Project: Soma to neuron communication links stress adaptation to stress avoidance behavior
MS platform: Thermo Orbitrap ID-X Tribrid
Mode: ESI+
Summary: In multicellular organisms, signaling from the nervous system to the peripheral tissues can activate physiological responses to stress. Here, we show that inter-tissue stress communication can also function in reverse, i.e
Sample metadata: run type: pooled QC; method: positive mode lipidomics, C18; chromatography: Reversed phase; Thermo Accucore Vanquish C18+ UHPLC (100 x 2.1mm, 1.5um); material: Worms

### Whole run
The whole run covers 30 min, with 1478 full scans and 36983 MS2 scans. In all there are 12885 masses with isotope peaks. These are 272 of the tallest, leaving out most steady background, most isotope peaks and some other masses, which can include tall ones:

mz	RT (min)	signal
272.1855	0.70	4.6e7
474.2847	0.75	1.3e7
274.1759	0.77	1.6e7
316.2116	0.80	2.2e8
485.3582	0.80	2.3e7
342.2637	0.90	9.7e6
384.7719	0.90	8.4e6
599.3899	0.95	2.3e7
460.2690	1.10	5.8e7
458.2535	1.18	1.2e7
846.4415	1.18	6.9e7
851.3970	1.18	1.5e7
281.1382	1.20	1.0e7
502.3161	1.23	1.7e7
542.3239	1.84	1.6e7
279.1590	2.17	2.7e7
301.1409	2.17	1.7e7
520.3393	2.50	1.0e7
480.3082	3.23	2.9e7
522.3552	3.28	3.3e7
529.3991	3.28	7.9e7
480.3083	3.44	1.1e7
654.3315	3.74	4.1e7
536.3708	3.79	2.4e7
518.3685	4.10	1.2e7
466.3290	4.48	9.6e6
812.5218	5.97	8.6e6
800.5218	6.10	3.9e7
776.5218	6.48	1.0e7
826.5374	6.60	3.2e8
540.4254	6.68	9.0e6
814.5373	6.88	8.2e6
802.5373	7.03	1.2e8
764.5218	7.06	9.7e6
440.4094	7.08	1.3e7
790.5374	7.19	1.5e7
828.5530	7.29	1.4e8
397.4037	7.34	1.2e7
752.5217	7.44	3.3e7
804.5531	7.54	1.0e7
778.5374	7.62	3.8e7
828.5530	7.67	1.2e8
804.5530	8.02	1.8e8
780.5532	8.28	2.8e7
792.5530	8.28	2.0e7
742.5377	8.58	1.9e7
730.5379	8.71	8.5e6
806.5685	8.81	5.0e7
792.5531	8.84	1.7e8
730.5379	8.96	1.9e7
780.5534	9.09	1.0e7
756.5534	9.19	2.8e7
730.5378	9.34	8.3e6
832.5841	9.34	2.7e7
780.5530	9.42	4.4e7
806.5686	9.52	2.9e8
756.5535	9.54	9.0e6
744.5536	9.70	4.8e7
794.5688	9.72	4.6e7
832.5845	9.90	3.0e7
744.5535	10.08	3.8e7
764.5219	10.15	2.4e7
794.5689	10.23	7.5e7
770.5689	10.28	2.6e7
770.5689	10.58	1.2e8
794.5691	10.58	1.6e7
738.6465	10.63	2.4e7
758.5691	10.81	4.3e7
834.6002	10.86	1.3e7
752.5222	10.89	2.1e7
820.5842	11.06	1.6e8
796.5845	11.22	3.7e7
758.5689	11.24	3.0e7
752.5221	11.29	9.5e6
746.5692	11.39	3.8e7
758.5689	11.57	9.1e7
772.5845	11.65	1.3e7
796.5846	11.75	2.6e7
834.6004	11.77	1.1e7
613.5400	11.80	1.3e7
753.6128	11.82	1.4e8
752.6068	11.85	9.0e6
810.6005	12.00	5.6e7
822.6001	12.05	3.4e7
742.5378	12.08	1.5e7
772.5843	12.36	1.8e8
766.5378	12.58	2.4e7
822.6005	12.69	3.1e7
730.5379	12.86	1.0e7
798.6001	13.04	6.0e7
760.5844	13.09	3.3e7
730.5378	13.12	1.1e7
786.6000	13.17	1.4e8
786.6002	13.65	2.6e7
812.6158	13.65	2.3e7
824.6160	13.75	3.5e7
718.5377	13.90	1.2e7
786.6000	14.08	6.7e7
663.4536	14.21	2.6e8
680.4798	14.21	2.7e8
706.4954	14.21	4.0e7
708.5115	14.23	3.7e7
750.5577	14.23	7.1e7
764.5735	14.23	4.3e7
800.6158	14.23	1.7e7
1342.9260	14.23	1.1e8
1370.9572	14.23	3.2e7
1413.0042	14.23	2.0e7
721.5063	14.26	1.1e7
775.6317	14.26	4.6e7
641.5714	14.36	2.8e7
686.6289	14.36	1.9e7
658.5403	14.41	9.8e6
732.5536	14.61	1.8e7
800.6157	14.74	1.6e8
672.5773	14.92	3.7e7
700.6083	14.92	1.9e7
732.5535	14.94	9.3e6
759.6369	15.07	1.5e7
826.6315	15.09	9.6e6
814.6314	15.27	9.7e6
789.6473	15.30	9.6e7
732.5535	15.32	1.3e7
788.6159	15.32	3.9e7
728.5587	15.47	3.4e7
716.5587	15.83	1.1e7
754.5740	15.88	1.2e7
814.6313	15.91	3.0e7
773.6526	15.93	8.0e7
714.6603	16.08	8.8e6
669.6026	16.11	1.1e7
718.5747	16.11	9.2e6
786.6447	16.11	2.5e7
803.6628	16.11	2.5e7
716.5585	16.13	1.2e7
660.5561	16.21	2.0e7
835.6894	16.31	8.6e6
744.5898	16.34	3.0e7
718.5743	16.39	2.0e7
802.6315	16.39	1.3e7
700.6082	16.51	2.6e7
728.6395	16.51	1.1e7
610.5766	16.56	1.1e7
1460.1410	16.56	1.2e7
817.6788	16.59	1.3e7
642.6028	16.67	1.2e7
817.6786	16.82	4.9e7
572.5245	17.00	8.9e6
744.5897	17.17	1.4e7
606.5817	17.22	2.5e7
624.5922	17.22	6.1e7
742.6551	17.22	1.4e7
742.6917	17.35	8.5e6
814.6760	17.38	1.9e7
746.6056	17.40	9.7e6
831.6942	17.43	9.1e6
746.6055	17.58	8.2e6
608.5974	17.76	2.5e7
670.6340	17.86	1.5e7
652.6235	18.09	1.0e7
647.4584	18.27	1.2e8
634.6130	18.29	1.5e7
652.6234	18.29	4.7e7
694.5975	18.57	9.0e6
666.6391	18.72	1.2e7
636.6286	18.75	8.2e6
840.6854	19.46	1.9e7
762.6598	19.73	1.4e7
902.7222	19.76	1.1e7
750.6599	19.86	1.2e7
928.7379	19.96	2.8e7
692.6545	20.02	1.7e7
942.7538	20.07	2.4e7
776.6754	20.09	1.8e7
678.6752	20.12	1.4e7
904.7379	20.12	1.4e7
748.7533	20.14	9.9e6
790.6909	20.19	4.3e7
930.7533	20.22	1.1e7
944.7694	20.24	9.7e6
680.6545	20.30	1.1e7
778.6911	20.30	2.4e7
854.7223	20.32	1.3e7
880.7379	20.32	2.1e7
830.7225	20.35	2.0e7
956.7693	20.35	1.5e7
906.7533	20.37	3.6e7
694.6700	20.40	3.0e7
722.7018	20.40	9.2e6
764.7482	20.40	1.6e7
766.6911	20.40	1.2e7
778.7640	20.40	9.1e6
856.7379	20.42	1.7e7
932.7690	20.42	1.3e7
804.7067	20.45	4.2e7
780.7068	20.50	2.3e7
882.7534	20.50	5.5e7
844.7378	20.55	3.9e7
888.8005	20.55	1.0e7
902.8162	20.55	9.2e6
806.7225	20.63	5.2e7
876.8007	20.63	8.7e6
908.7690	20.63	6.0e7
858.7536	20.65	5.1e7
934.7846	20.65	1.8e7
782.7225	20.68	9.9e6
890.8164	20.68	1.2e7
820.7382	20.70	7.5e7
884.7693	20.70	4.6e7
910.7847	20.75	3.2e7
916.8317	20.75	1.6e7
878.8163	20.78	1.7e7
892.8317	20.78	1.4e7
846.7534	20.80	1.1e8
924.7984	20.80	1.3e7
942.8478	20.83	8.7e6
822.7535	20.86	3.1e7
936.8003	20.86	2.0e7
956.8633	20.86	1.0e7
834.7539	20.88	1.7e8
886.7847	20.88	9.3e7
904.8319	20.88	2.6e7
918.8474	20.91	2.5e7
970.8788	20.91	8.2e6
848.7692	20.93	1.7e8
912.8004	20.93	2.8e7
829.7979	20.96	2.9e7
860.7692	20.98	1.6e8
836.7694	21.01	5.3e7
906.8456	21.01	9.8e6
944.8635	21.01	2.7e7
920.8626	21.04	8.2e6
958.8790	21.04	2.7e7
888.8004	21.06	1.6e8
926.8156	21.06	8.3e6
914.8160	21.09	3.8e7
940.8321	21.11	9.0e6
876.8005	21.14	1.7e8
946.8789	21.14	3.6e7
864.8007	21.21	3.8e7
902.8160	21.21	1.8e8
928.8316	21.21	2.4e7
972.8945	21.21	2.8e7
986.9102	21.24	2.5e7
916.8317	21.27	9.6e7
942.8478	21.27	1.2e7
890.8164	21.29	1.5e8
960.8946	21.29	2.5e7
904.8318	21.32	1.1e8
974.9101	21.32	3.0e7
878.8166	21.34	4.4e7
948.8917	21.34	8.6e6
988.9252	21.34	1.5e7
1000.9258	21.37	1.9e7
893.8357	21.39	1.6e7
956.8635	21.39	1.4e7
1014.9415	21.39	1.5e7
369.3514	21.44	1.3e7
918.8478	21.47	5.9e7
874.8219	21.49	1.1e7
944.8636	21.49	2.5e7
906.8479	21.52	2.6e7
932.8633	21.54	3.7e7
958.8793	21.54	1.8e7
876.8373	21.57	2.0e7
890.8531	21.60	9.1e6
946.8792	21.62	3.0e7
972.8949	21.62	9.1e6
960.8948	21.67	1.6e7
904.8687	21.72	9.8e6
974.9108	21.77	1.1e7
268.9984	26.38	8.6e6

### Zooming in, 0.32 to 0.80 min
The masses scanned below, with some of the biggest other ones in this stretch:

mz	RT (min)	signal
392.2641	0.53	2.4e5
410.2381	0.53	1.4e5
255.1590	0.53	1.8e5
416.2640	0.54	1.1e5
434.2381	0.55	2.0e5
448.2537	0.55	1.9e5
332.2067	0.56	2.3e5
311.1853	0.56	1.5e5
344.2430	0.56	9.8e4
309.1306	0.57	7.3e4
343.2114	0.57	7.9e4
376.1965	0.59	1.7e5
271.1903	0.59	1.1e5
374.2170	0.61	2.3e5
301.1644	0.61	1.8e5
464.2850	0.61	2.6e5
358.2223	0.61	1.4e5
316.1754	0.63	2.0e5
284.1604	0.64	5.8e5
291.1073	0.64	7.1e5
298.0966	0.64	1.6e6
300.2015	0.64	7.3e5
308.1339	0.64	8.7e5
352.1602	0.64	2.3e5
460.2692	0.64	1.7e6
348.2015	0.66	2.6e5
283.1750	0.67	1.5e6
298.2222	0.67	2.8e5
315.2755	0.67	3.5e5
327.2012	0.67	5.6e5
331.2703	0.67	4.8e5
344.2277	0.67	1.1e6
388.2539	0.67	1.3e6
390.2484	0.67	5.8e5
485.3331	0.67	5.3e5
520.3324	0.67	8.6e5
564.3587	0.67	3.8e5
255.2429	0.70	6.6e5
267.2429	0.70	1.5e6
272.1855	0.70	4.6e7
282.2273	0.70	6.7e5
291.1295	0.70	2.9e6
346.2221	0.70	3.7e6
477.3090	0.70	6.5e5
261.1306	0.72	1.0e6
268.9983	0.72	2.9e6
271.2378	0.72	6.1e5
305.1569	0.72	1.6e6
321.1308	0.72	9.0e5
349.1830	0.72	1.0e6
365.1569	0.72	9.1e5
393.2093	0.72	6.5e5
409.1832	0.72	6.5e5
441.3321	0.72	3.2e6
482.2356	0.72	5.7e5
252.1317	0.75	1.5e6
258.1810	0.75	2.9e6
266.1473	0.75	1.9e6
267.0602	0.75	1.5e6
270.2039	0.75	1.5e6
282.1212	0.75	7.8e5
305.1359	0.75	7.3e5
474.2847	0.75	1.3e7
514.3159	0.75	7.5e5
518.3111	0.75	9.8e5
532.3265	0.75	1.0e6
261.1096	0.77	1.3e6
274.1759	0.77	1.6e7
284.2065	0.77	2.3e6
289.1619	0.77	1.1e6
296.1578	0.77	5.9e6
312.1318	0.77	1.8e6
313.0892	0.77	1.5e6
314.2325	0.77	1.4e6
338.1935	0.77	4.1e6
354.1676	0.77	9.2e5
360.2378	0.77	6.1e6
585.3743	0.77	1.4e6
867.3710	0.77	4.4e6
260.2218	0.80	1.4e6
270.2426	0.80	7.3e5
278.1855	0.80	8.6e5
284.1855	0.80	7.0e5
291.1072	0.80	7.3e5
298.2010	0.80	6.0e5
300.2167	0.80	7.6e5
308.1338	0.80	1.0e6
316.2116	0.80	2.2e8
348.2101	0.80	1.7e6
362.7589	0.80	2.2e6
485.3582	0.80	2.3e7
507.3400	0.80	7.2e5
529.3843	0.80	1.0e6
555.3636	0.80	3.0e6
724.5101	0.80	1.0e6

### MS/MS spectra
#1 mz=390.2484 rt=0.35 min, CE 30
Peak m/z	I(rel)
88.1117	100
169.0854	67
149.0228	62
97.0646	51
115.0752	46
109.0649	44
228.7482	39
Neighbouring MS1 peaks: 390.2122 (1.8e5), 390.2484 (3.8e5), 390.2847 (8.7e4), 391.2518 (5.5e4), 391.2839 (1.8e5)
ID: Ion formula probably C19H36NO7+.
Peak formulas, by exact mass:
m/z 169.0854 C9H13O3+
m/z 149.0228 C8H5O3+
m/z 115.0752 C6H11O2+
m/z 109.0649 C7H9O+
m/z 97.0646 C6H9O+
m/z 88.1117 C5H14N+

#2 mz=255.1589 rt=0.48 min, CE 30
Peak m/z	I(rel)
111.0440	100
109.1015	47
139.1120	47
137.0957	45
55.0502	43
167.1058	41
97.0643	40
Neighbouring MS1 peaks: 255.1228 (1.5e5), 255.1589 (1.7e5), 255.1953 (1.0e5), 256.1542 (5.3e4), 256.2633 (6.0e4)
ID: Ion formula probably C14H23O4+. The spectrum may be mixed.
Peak formulas, by exact mass:
m/z 167.1058 C10H15O2+
m/z 139.1120 C9H15O+
m/z 137.0957 C9H13O+
m/z 111.0440 C6H7O2+
m/z 109.1015 C8H13+
m/z 97.0643 C6H9O+
Chance of each structure for C14H22O4 [M+H]+:
0.07 3,10-dioxabicyclo[10.4.0]hexadecane-4,9-dione, O=C1CCCCC(=O)OCC2CCCCC2CO1
0.04 [(2S)-5-oxo-2H-pyran-2-yl]methyl octanoate, CCCCCCCC(=O)OCC1C=CC(=O)CO1
0.03 CC=C(C)C(=O)OC(C)C=C(C=CC(C)O)CO (in silico)
0.86 not listed

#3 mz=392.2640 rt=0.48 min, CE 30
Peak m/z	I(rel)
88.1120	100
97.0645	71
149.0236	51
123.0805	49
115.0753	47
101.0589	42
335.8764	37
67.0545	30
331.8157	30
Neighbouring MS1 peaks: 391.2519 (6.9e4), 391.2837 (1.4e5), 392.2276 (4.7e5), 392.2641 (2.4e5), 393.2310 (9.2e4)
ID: Ion formula probably C19H38NO7+. The spectrum may be mixed.
Peak formulas, by exact mass:
m/z 149.0236 C8H5O3+
m/z 123.0805 C8H11O+
m/z 115.0753 C6H11O2+
m/z 101.0589 C5H9O2+
m/z 97.0645 C6H9O+
m/z 88.1120 C5H14N+
m/z 67.0545 C5H7+

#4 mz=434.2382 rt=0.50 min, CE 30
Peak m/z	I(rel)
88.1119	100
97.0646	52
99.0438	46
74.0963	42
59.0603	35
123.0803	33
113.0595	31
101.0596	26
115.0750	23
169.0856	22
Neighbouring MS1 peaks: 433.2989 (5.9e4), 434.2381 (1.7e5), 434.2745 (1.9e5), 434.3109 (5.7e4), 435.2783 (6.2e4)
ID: Ion formula probably C20H36NO9+. The spectrum may be mixed.
Peak formulas, by exact mass:
m/z 169.0856 C9H13O3+
m/z 123.0803 C8H11O+
m/z 115.0750 C6H11O2+
m/z 113.0595 C6H9O2+
m/z 101.0596 C5H9O2+
m/z 99.0438 C5H7O2+
m/z 97.0646 C6H9O+

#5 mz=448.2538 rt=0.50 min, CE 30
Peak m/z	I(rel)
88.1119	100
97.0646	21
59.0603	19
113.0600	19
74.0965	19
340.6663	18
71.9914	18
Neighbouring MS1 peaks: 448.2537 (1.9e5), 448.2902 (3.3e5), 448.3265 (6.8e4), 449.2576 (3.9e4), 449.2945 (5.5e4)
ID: Ion formula probably C21H38NO9+. This ion alone may not settle the call. The spectrum may be mixed.
Peak formulas, by exact mass:
m/z 113.0600 C6H9O2+
m/z 97.0646 C6H9O+
m/z 88.1119 C5H14N+
m/z 74.0965 C4H12N+

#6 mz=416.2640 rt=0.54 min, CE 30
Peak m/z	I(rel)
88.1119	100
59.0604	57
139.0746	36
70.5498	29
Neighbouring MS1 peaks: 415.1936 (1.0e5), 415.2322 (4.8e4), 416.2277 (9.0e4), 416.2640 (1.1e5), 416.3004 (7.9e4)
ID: Ion formula probably C21H38NO7+. This ion alone may not settle the call. The spectrum may be mixed.
Peak formulas, by exact mass:
m/z 139.0746 C8H11O2+
m/z 88.1119 C5H14N+

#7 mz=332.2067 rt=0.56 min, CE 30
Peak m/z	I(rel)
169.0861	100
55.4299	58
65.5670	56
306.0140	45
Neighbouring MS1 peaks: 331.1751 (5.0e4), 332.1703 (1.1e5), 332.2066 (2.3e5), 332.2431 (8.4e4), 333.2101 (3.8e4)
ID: Ion formula probably C16H30NO6+. This scan alone may not settle the call. Some main peaks are unassigned, so the spectrum may be mixed.

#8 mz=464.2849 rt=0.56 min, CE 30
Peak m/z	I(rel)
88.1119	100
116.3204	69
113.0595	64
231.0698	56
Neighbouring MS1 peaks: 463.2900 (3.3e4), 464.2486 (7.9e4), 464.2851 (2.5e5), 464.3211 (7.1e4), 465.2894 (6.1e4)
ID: Ion formula probably C22H42NO9+. This scan alone may not settle the call.
Peak formulas, by exact mass:
m/z 231.0698 C6H15O9+
m/z 113.0595 C6H9O2+

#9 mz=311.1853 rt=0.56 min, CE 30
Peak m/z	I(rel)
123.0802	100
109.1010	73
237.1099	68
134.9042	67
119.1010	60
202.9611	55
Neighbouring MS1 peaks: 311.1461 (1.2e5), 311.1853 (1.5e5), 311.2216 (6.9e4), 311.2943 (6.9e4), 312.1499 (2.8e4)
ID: Ion formula probably C17H27O5+. This scan alone may not settle the call. The spectrum may be mixed.

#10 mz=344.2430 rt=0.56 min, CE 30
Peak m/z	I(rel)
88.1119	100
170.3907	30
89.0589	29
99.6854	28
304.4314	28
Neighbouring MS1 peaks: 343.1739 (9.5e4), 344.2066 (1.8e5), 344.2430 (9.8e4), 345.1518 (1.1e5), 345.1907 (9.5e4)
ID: Ion formula probably C18H34NO5+. This scan alone may not settle the call. The spectrum may be mixed.
Peak formulas, by exact mass:
m/z 88.1119 C5H14N+

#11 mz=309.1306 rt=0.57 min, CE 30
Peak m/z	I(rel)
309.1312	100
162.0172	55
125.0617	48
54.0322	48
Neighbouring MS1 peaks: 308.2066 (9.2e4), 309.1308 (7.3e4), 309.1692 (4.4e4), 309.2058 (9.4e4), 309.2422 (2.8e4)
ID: Ion formula probably C14H22NaO6+. This ion alone may not settle the call. The spectrum may be mixed.

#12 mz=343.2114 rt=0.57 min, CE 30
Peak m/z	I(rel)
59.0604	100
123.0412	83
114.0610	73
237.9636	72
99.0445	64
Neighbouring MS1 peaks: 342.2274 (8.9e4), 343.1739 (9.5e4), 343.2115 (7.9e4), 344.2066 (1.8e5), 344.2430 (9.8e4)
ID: Ion formula probably C18H31O6+. This ion alone may not settle the call. Some main peaks are unassigned, so the spectrum may be mixed. The spectrum may be mixed.

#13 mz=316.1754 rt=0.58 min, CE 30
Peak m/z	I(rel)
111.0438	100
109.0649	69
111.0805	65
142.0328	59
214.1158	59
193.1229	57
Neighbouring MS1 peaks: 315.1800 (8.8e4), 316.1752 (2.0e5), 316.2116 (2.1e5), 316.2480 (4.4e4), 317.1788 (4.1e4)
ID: Ion formula probably C15H26NO6+. This scan alone may not settle the call. The spectrum may be mixed.
Peak formulas, by exact mass:
m/z 193.1229 C12H17O2+
m/z 111.0805 C7H11O+
m/z 111.0438 C6H7O2+
m/z 109.0649 C7H9O+

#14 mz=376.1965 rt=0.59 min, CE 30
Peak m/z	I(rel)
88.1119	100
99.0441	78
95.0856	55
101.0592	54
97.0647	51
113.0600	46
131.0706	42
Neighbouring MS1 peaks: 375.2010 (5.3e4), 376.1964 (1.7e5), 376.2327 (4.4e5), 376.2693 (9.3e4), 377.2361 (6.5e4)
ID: Ion formula probably C17H30NO8+. The spectrum may be mixed.
Peak formulas, by exact mass:
m/z 131.0706 C6H11O3+
m/z 113.0600 C6H9O2+
m/z 101.0592 C5H9O2+
m/z 99.0441 C5H7O2+
m/z 97.0647 C6H9O+
m/z 95.0856 C7H11+

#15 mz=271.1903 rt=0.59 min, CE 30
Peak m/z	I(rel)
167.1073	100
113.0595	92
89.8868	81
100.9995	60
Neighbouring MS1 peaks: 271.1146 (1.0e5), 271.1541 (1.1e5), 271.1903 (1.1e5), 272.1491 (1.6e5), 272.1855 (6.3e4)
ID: The ion is C15H27O4+. This scan alone may not settle the call. The spectrum may be mixed.
Peak formulas, by exact mass:
m/z 167.1073 C10H15O2+
m/z 113.0595 C6H9O2+

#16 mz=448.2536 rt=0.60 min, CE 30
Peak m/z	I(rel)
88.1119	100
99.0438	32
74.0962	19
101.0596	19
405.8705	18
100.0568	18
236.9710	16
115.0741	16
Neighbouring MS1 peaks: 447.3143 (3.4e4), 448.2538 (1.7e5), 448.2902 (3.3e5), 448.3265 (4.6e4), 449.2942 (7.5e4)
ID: Ion formula probably C21H38NO9+. This ion alone may not settle the call. The spectrum may be mixed.
Peak formulas, by exact mass:
m/z 101.0596 C5H9O2+
m/z 99.0438 C5H7O2+
m/z 88.1119 C5H14N+
m/z 74.0962 C4H12N+

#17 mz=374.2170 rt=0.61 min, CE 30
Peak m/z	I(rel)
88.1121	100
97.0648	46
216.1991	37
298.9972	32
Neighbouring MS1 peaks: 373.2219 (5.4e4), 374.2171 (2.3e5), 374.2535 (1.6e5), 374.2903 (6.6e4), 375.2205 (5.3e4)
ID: Ion formula probably C18H32NO7+. This scan alone may not settle the call. The spectrum may be mixed.
Peak formulas, by exact mass:
m/z 97.0648 C6H9O+
m/z 88.1121 C5H14N+
Chance of each structure for C18H31NO7 [M+H]+:
0.13 triethyl 1-acetamidoheptane-1,1,7-tricarboxylate, CCOC(=O)CCCCCCC(NC(C)=O)(C(=O)OCC)C(=O)OCC
0.87 not listed

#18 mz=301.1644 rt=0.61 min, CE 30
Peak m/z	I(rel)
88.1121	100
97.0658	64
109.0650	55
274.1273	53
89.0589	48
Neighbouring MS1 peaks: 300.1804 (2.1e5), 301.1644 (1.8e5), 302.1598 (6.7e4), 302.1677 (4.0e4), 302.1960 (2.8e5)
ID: Ion formula probably C15H25O6+. This ion alone may not settle the call.

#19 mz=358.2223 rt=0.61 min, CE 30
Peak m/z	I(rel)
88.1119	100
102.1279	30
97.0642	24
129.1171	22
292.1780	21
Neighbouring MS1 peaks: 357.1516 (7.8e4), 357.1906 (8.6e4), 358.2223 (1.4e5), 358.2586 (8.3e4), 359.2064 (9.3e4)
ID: Ion formula probably C18H32NO6+. This scan alone may not settle the call. The spectrum may be mixed.
Peak formulas, by exact mass:
m/z 102.1279 C6H16N+
m/z 97.0642 C6H9O+
m/z 88.1119 C5H14N+

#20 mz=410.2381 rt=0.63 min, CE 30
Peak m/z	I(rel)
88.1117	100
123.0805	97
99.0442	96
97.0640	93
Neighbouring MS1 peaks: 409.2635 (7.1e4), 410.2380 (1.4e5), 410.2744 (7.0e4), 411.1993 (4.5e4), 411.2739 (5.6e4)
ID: The ion is C18H36NO9+. This ion alone may not settle the call.
Peak formulas, by exact mass:
m/z 123.0805 C8H11O+
m/z 99.0442 C5H7O2+
m/z 97.0640 C6H9O+
m/z 88.1117 C5H14N+

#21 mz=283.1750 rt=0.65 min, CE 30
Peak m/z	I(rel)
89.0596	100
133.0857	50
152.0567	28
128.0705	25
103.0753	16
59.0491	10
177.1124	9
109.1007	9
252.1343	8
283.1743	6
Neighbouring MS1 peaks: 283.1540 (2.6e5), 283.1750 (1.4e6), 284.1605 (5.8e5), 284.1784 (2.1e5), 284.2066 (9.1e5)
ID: [M+H]+ of C12H26O7: Hexaethylene glycol, OCCOCCOCCOCCOCCOCCO, or an isomer much like it. Likely class: Organooxygen compounds.
Peak formulas, by exact mass:
m/z 283.1743 precursor
m/z 177.1124 C8H17O4+
m/z 133.0857 C6H13O3+
m/z 109.1007 C8H13+
m/z 103.0753 C5H11O2+
m/z 89.0596 C4H9O2+
m/z 59.0491 C3H7O+
Chance of each structure for C12H26O7 [M+H]+:
0.44 Hexaethylene glycol, OCCOCCOCCOCCOCCOCCO
0.56 not listed

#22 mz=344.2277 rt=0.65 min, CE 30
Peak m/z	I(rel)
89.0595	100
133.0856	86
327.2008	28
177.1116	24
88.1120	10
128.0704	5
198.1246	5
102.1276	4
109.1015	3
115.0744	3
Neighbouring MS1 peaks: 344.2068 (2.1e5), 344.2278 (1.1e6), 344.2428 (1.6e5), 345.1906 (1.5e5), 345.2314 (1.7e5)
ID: C14H30O8, seen as [M+NH4]+; assigned to heptaethylene glycol, OCCOCCOCCOCCOCCOCCOCCO. Likely class: Organooxygen compounds.
Peak formulas, by exact mass:
m/z 327.2008 C14H31O8+
m/z 177.1116 C8H17O4+ (*CCOCCOCCOCCO)
m/z 133.0856 C6H13O3+ (*CCOCCOCCO)
m/z 89.0595 C4H9O2+ (*CCOCCO)
Chance of each structure for C14H30O8 [M+NH4]+:
0.94 heptaethylene glycol, OCCOCCOCCOCCOCCOCCOCCO
0.06 not listed

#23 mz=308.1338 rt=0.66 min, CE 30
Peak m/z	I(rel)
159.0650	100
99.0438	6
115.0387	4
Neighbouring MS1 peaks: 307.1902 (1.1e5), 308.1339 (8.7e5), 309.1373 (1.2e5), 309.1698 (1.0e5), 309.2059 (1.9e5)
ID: Ion C12H22NO8+, likely [M+NH4]+ of C12H18O8; structure open.
Peak formulas, by exact mass:
m/z 159.0650 C7H11O4+
m/z 99.0438 C5H7O2+
Chance of each structure for C12H18O8 [M+NH4]+:
0.11 2,3-diacetyloxypropyl 2-acetyloxypropanoate, CC(=O)OCC(COC(=O)C(C)OC(C)=O)OC(C)=O
0.08 2-(3-acetyloxypropanoyloxy)ethyl 3-acetyloxypropanoate, CC(=O)OCCC(=O)OCCOC(=O)CCOC(C)=O
0.03 CC(=O)OCC(COC(C)=O)OC(=O)C(C)OC(C)=O (in silico)
0.03 5-(1,3-diacetyloxypropan-2-yloxy)-5-oxopentanoic acid, CC(=O)OCC(COC(C)=O)OC(=O)CCCC(=O)O
0.75 not listed

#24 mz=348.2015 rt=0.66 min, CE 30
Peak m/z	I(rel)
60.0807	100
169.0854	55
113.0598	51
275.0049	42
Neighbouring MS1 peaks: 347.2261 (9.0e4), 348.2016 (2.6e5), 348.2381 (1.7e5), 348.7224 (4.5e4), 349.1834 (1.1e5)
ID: The ion is C16H30NO7+.
Peak formulas, by exact mass:
m/z 169.0854 C9H13O3+
m/z 113.0598 C6H9O2+
m/z 60.0807 C3H10N+

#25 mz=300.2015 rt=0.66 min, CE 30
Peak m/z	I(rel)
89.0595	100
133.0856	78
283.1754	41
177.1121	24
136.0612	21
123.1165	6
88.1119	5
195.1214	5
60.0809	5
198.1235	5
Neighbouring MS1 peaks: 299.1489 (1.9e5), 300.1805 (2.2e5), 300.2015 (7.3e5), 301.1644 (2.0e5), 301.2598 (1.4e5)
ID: Comes out with scan 21, and together they fit one molecule, C12H26O7, as [M+H]+ there and [M+NH4]+ here. C12H26O7, seen as [M+NH4]+; assigned to Hexaethylene glycol, OCCOCCOCCOCCOCCOCCO. Likely class: Organooxygen compounds.
Peak formulas, by exact mass:
m/z 283.1754 C12H27O7+
m/z 195.1214 C8H19O5+ (*OCCOCCOCCOCCO)
m/z 133.0856 C6H13O3+ (*CCOCCOCCO)
m/z 123.1165 C9H15+
m/z 89.0595 C4H9O2+ (*CCOCCO)
Chance of each structure for C12H26O7 [M+NH4]+:
0.93 Hexaethylene glycol, OCCOCCOCCOCCOCCOCCO
0.07 not listed

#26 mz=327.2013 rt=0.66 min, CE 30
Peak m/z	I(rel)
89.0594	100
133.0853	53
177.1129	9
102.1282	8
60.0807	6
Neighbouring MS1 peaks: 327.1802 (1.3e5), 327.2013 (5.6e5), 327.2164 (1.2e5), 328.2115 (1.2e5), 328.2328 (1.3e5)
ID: Comes out with scan 22, and together they fit one molecule, C14H30O8, as [M+NH4]+ there and [M+H]+ here. C14H30O8, seen as [M+H]+; assigned to heptaethylene glycol, OCCOCCOCCOCCOCCOCCOCCO. Likely class: Organooxygen compounds.
Peak formulas, by exact mass:
m/z 133.0853 C6H13O3+ (*CCOCCOCCO)
m/z 89.0594 C4H9O2+ (*CCOCCO)
Chance of each structure for C14H30O8 [M+H]+:
0.97 heptaethylene glycol, OCCOCCOCCOCCOCCOCCOCCO
0.03 not listed

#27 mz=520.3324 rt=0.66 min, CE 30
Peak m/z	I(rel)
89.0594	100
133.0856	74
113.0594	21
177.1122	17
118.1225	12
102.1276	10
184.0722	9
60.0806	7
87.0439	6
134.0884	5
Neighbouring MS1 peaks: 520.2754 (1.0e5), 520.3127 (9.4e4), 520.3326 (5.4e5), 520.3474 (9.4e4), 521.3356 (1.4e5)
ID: C22H46O12, seen as [M+NH4]+; assigned to undecaethylene glycol, OCCOCCOCCOCCOCCOCCOCCOCCOCCOCCOCCO. Likely class: Organooxygen compounds.
Peak formulas, by exact mass:
m/z 177.1122 C8H17O4+ (*CCOCCOCCOCCO)
m/z 133.0856 C6H13O3+ (*CCOCCOCCO)
m/z 113.0594 C6H9O2+
m/z 89.0594 C4H9O2+ (*CCOCCO)
m/z 87.0439 C4H7O2+
Chance of each structure for C22H46O12 [M+NH4]+:
0.92 undecaethylene glycol, OCCOCCOCCOCCOCCOCCOCCOCCOCCOCCOCCO
0.08 not listed

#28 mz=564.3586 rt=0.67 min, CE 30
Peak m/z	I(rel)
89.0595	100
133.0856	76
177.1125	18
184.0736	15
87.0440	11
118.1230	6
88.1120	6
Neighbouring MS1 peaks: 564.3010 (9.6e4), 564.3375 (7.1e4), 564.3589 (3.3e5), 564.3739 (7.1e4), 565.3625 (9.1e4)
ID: C24H50O13, seen as [M+NH4]+; assigned to dodecaethylene glycol, OCCOCCOCCOCCOCCOCCOCCOCCOCCOCCOCCOCCO. Likely class: Organooxygen compounds.
Peak formulas, by exact mass:
m/z 177.1125 C8H17O4+ (*CCOCCOCCOCCO)
m/z 133.0856 C6H13O3+ (*CCOCCOCCO)
m/z 89.0595 C4H9O2+ (*CCOCCO)
m/z 87.0440 C4H7O2+
Chance of each structure for C24H50O13 [M+NH4]+:
0.96 dodecaethylene glycol, OCCOCCOCCOCCOCCOCCOCCOCCOCCOCCOCCOCCO
0.04 not listed

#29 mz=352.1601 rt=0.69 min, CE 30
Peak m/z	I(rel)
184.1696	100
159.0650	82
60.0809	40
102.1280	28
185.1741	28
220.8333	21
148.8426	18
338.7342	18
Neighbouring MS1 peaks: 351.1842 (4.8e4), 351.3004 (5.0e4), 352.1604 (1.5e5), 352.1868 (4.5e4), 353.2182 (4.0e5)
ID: The ion is C14H26NO9+.
Peak formulas, by exact mass:
m/z 184.1696 C11H22NO+
m/z 159.0650 C7H11O4+

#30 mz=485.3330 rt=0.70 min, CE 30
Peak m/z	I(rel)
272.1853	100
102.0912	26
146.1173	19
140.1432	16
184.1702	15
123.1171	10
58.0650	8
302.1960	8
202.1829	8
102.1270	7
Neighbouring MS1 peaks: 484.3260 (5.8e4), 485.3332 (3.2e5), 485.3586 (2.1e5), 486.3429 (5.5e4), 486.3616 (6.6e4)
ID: By mass alone: 146.1173 C7H16NO2+, 140.1432 C9H18N+, 102.0912 C5H12NO+, 58.0650 C3H8N+. Formula candidates: C24H45N4O6+ 0.28.

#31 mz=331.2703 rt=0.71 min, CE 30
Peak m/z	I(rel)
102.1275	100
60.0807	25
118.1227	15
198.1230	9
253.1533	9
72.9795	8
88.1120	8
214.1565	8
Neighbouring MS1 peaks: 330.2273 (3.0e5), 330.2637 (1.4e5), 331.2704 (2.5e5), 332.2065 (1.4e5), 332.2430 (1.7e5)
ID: Formula candidates: C16H35N4O3+ 0.78. The first would be C16H34N4O3 as [M+H]+. Under C16H35N4O3+: peaks explained: 118.1227 C6H16NO+, 102.1275 C6H16N+, 88.1120 C5H14N+, 60.0807 C3H10N+.

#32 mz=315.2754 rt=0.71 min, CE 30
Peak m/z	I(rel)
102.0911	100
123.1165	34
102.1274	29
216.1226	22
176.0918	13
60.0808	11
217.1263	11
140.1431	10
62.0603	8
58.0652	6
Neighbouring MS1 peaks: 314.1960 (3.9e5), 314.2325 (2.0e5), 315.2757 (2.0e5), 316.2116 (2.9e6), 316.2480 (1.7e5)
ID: Formula candidates: C16H35N4O2+ 0.67. The first would be C16H34N4O2 as [M+H]+. Under C16H35N4O2+: fragment formulas: 140.1431 C9H18N+, 123.1165 C9H15+, 102.1274 C6H16N+, 102.0911 C5H12NO+, 62.0603 C2H8NO+, 60.0808 C3H10N+, 58.0652 C3H8N+. The spectrum may be mixed.

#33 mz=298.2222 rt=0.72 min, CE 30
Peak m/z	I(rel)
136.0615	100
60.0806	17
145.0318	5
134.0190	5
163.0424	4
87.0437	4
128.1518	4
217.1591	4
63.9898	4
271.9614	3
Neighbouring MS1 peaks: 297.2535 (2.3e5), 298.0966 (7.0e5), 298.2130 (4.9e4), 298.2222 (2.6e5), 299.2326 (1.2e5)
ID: By mass alone: 60.0806 C3H10N+. The spectrum may be mixed.

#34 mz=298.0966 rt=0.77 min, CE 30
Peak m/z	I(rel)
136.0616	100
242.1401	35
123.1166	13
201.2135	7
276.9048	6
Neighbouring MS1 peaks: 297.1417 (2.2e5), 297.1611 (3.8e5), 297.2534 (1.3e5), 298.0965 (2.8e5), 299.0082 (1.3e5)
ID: Ion C11H16N5O3S+, likely [M+H]+ of C11H15N5O3S; structure open.
Peak formulas, by exact mass:
m/z 136.0616 C5H6N5+

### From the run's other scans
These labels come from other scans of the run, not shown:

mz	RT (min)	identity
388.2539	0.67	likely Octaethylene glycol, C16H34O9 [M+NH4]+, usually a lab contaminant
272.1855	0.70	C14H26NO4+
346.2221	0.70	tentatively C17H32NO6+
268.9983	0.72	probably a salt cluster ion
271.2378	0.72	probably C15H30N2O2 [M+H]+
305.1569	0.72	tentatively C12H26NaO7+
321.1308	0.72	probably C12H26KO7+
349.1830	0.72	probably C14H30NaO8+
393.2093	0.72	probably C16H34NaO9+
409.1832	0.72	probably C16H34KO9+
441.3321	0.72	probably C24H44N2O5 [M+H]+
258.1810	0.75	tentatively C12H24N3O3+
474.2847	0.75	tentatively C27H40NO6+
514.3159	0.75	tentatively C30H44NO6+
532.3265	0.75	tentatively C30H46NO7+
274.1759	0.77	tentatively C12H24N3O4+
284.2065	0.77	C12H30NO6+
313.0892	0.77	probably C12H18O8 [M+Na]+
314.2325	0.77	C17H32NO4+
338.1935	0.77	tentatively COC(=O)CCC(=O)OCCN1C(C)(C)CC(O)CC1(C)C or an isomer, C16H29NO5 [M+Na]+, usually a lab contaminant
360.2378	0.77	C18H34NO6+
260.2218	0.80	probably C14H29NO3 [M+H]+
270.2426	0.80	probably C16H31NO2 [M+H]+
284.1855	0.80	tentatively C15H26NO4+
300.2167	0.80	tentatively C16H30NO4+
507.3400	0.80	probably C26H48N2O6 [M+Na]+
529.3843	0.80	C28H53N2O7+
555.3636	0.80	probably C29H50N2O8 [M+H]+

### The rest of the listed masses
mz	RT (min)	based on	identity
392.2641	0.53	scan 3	tentatively C19H38NO7+ (the spectrum may be mixed)
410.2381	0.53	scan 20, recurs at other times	probably C18H36NO9+ (perhaps background, or a peak's tail)
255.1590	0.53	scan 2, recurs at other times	tentatively C14H23O4+ (the spectrum may be mixed) (perhaps background, or a peak's tail)
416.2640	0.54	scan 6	tentatively C21H38NO7+ (the spectrum may be mixed)
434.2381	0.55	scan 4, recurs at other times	tentatively C20H36NO9+ (the spectrum may be mixed) (perhaps background, or a peak's tail)
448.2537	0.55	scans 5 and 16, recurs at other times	tentatively C21H38NO9+ (the spectrum may be mixed) (perhaps background, or a peak's tail)
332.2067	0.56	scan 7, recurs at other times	tentatively C16H30NO6+ (the spectrum may be mixed) (perhaps background, or a peak's tail)
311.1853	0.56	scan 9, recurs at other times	tentatively C17H27O5+ (the spectrum may be mixed) (perhaps background, or a peak's tail)
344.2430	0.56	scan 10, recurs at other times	tentatively C18H34NO5+ (the spectrum may be mixed) (perhaps background, or a peak's tail)
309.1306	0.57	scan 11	tentatively C14H22NaO6+ (the spectrum may be mixed)
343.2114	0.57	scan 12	tentatively C18H31O6+ (the spectrum may be mixed)
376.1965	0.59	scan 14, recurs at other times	tentatively C17H30NO8+ (the spectrum may be mixed) (perhaps background, or a peak's tail)
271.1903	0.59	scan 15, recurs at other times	probably C15H27O4+ (the spectrum may be mixed) (perhaps background, or a peak's tail)
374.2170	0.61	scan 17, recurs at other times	tentatively C18H32NO7+ (the spectrum may be mixed) (perhaps background, or a peak's tail)
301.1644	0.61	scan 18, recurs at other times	tentatively C15H25O6+ (perhaps background, or a peak's tail)
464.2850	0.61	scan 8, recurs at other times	tentatively C22H42NO9+ (perhaps background, or a peak's tail)
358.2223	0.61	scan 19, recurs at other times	tentatively C18H32NO6+ (the spectrum may be mixed) (perhaps background, or a peak's tail)
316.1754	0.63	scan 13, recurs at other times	tentatively C15H26NO6+ (the spectrum may be mixed) (perhaps background, or a peak's tail)
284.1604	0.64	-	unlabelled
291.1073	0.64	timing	probably [M+H]+ of the molecule that gives 308.1339 (C12H18O8)
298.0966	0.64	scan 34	probably C11H15N5O3S [M+H]+
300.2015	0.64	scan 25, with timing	probably [M+NH4]+ of the molecule that gives 283.1750 (Hexaethylene glycol or an isomer), usually a lab contaminant
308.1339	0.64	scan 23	probably C12H18O8 [M+NH4]+
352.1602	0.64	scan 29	C14H26NO9+
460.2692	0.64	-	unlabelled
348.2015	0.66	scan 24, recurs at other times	C16H30NO7+ (perhaps background, or a peak's tail)
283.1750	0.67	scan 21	Hexaethylene glycol or an isomer, C12H26O7 [M+H]+, usually a lab contaminant
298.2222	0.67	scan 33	unlabelled
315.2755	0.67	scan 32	unlabelled
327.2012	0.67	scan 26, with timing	probably [M+H]+ of the molecule that gives 344.2277 (heptaethylene glycol), usually a lab contaminant
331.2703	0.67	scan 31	unlabelled
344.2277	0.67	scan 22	heptaethylene glycol, C14H30O8 [M+NH4]+, usually a lab contaminant
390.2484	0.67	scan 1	tentatively C19H36NO7+
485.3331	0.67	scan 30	unlabelled
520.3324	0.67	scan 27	undecaethylene glycol, C22H46O12 [M+NH4]+, usually a lab contaminant
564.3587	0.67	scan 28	dodecaethylene glycol, C24H50O13 [M+NH4]+, usually a lab contaminant
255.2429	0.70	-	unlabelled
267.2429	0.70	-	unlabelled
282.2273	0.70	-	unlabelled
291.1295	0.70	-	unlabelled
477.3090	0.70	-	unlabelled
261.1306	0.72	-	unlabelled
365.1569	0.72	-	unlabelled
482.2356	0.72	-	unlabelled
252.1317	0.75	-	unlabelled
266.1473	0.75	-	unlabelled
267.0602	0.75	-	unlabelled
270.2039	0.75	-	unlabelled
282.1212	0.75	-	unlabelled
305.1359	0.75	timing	probably [M+K]+ of the molecule that gives 284.2065 (C12H26O6)
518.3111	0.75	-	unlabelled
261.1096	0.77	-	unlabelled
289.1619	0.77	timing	probably [M+Na]+ of the molecule that gives 284.2065 (C12H26O6)
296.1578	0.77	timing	probably [M+Na]+ of the molecule that gives 274.1759 (tentatively C12H23N3O4)
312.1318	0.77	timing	probably [M+K]+ of the molecule that gives 274.1759 (tentatively C12H23N3O4)
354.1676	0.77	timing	probably [M+K]+ of the molecule that gives 338.1935 (tentatively COC(=O)CCC(=O)OCCN1C(C)(C)CC(O)CC1(C)C or an isomer), usually a lab contaminant
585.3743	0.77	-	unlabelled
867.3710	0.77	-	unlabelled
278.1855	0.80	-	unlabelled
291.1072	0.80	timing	probably [M+H]+ of the molecule that gives 313.0892 (C12H18O8)
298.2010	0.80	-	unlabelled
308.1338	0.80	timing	probably [M+NH4]+ of the molecule that gives 313.0892 (C12H18O8)
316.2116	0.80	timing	probably [M+H]+ of the molecule that gives 338.1935 (tentatively COC(=O)CCC(=O)OCCN1C(C)(C)CC(O)CC1(C)C or an isomer), usually a lab contaminant
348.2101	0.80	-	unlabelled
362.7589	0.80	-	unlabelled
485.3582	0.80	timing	probably [M+H]+ of the molecule that gives 507.3400 (C26H48N2O6)
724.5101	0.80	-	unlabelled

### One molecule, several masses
- At 0.64 min, 2 masses probably come from one molecule, C12H18O8: 308.1339 [M+NH4]+ and 291.1073 [M+H]+.
- At 0.67 min, 2 masses probably come from one molecule, Hexaethylene glycol or an isomer (C12H26O7), usually a lab contaminant: 283.1750 [M+H]+ and 300.2015 [M+NH4]+.
- At 0.67 min, 2 masses probably come from one molecule, heptaethylene glycol (C14H30O8), usually a lab contaminant: 344.2277 [M+NH4]+ and 327.2012 [M+H]+.
- At 0.77 min, 3 masses probably come from one molecule, tentatively COC(=O)CCC(=O)OCCN1C(C)(C)CC(O)CC1(C)C or an isomer (C16H29NO5), usually a lab contaminant: 338.1935 [M+Na]+, 316.2116 [M+H]+ and 354.1676 [M+K]+.
- At 0.77 min, 3 masses probably come from one molecule, C12H18O8: 313.0892 [M+Na]+, 291.1072 [M+H]+ and 308.1338 [M+NH4]+.
- At 0.77 min, 3 masses probably come from one molecule, C12H23N3O4: 274.1759 [M+H]+, 296.1578 [M+Na]+ and 312.1318 [M+K]+.
- At 0.77 min, 3 masses probably come from one molecule, C12H26O6: 284.2065 [M+NH4]+, 289.1619 [M+Na]+ and 305.1359 [M+K]+.
- At 0.80 min, 2 masses probably come from one molecule, C26H48N2O6: 507.3400 [M+Na]+ and 485.3582 [M+H]+.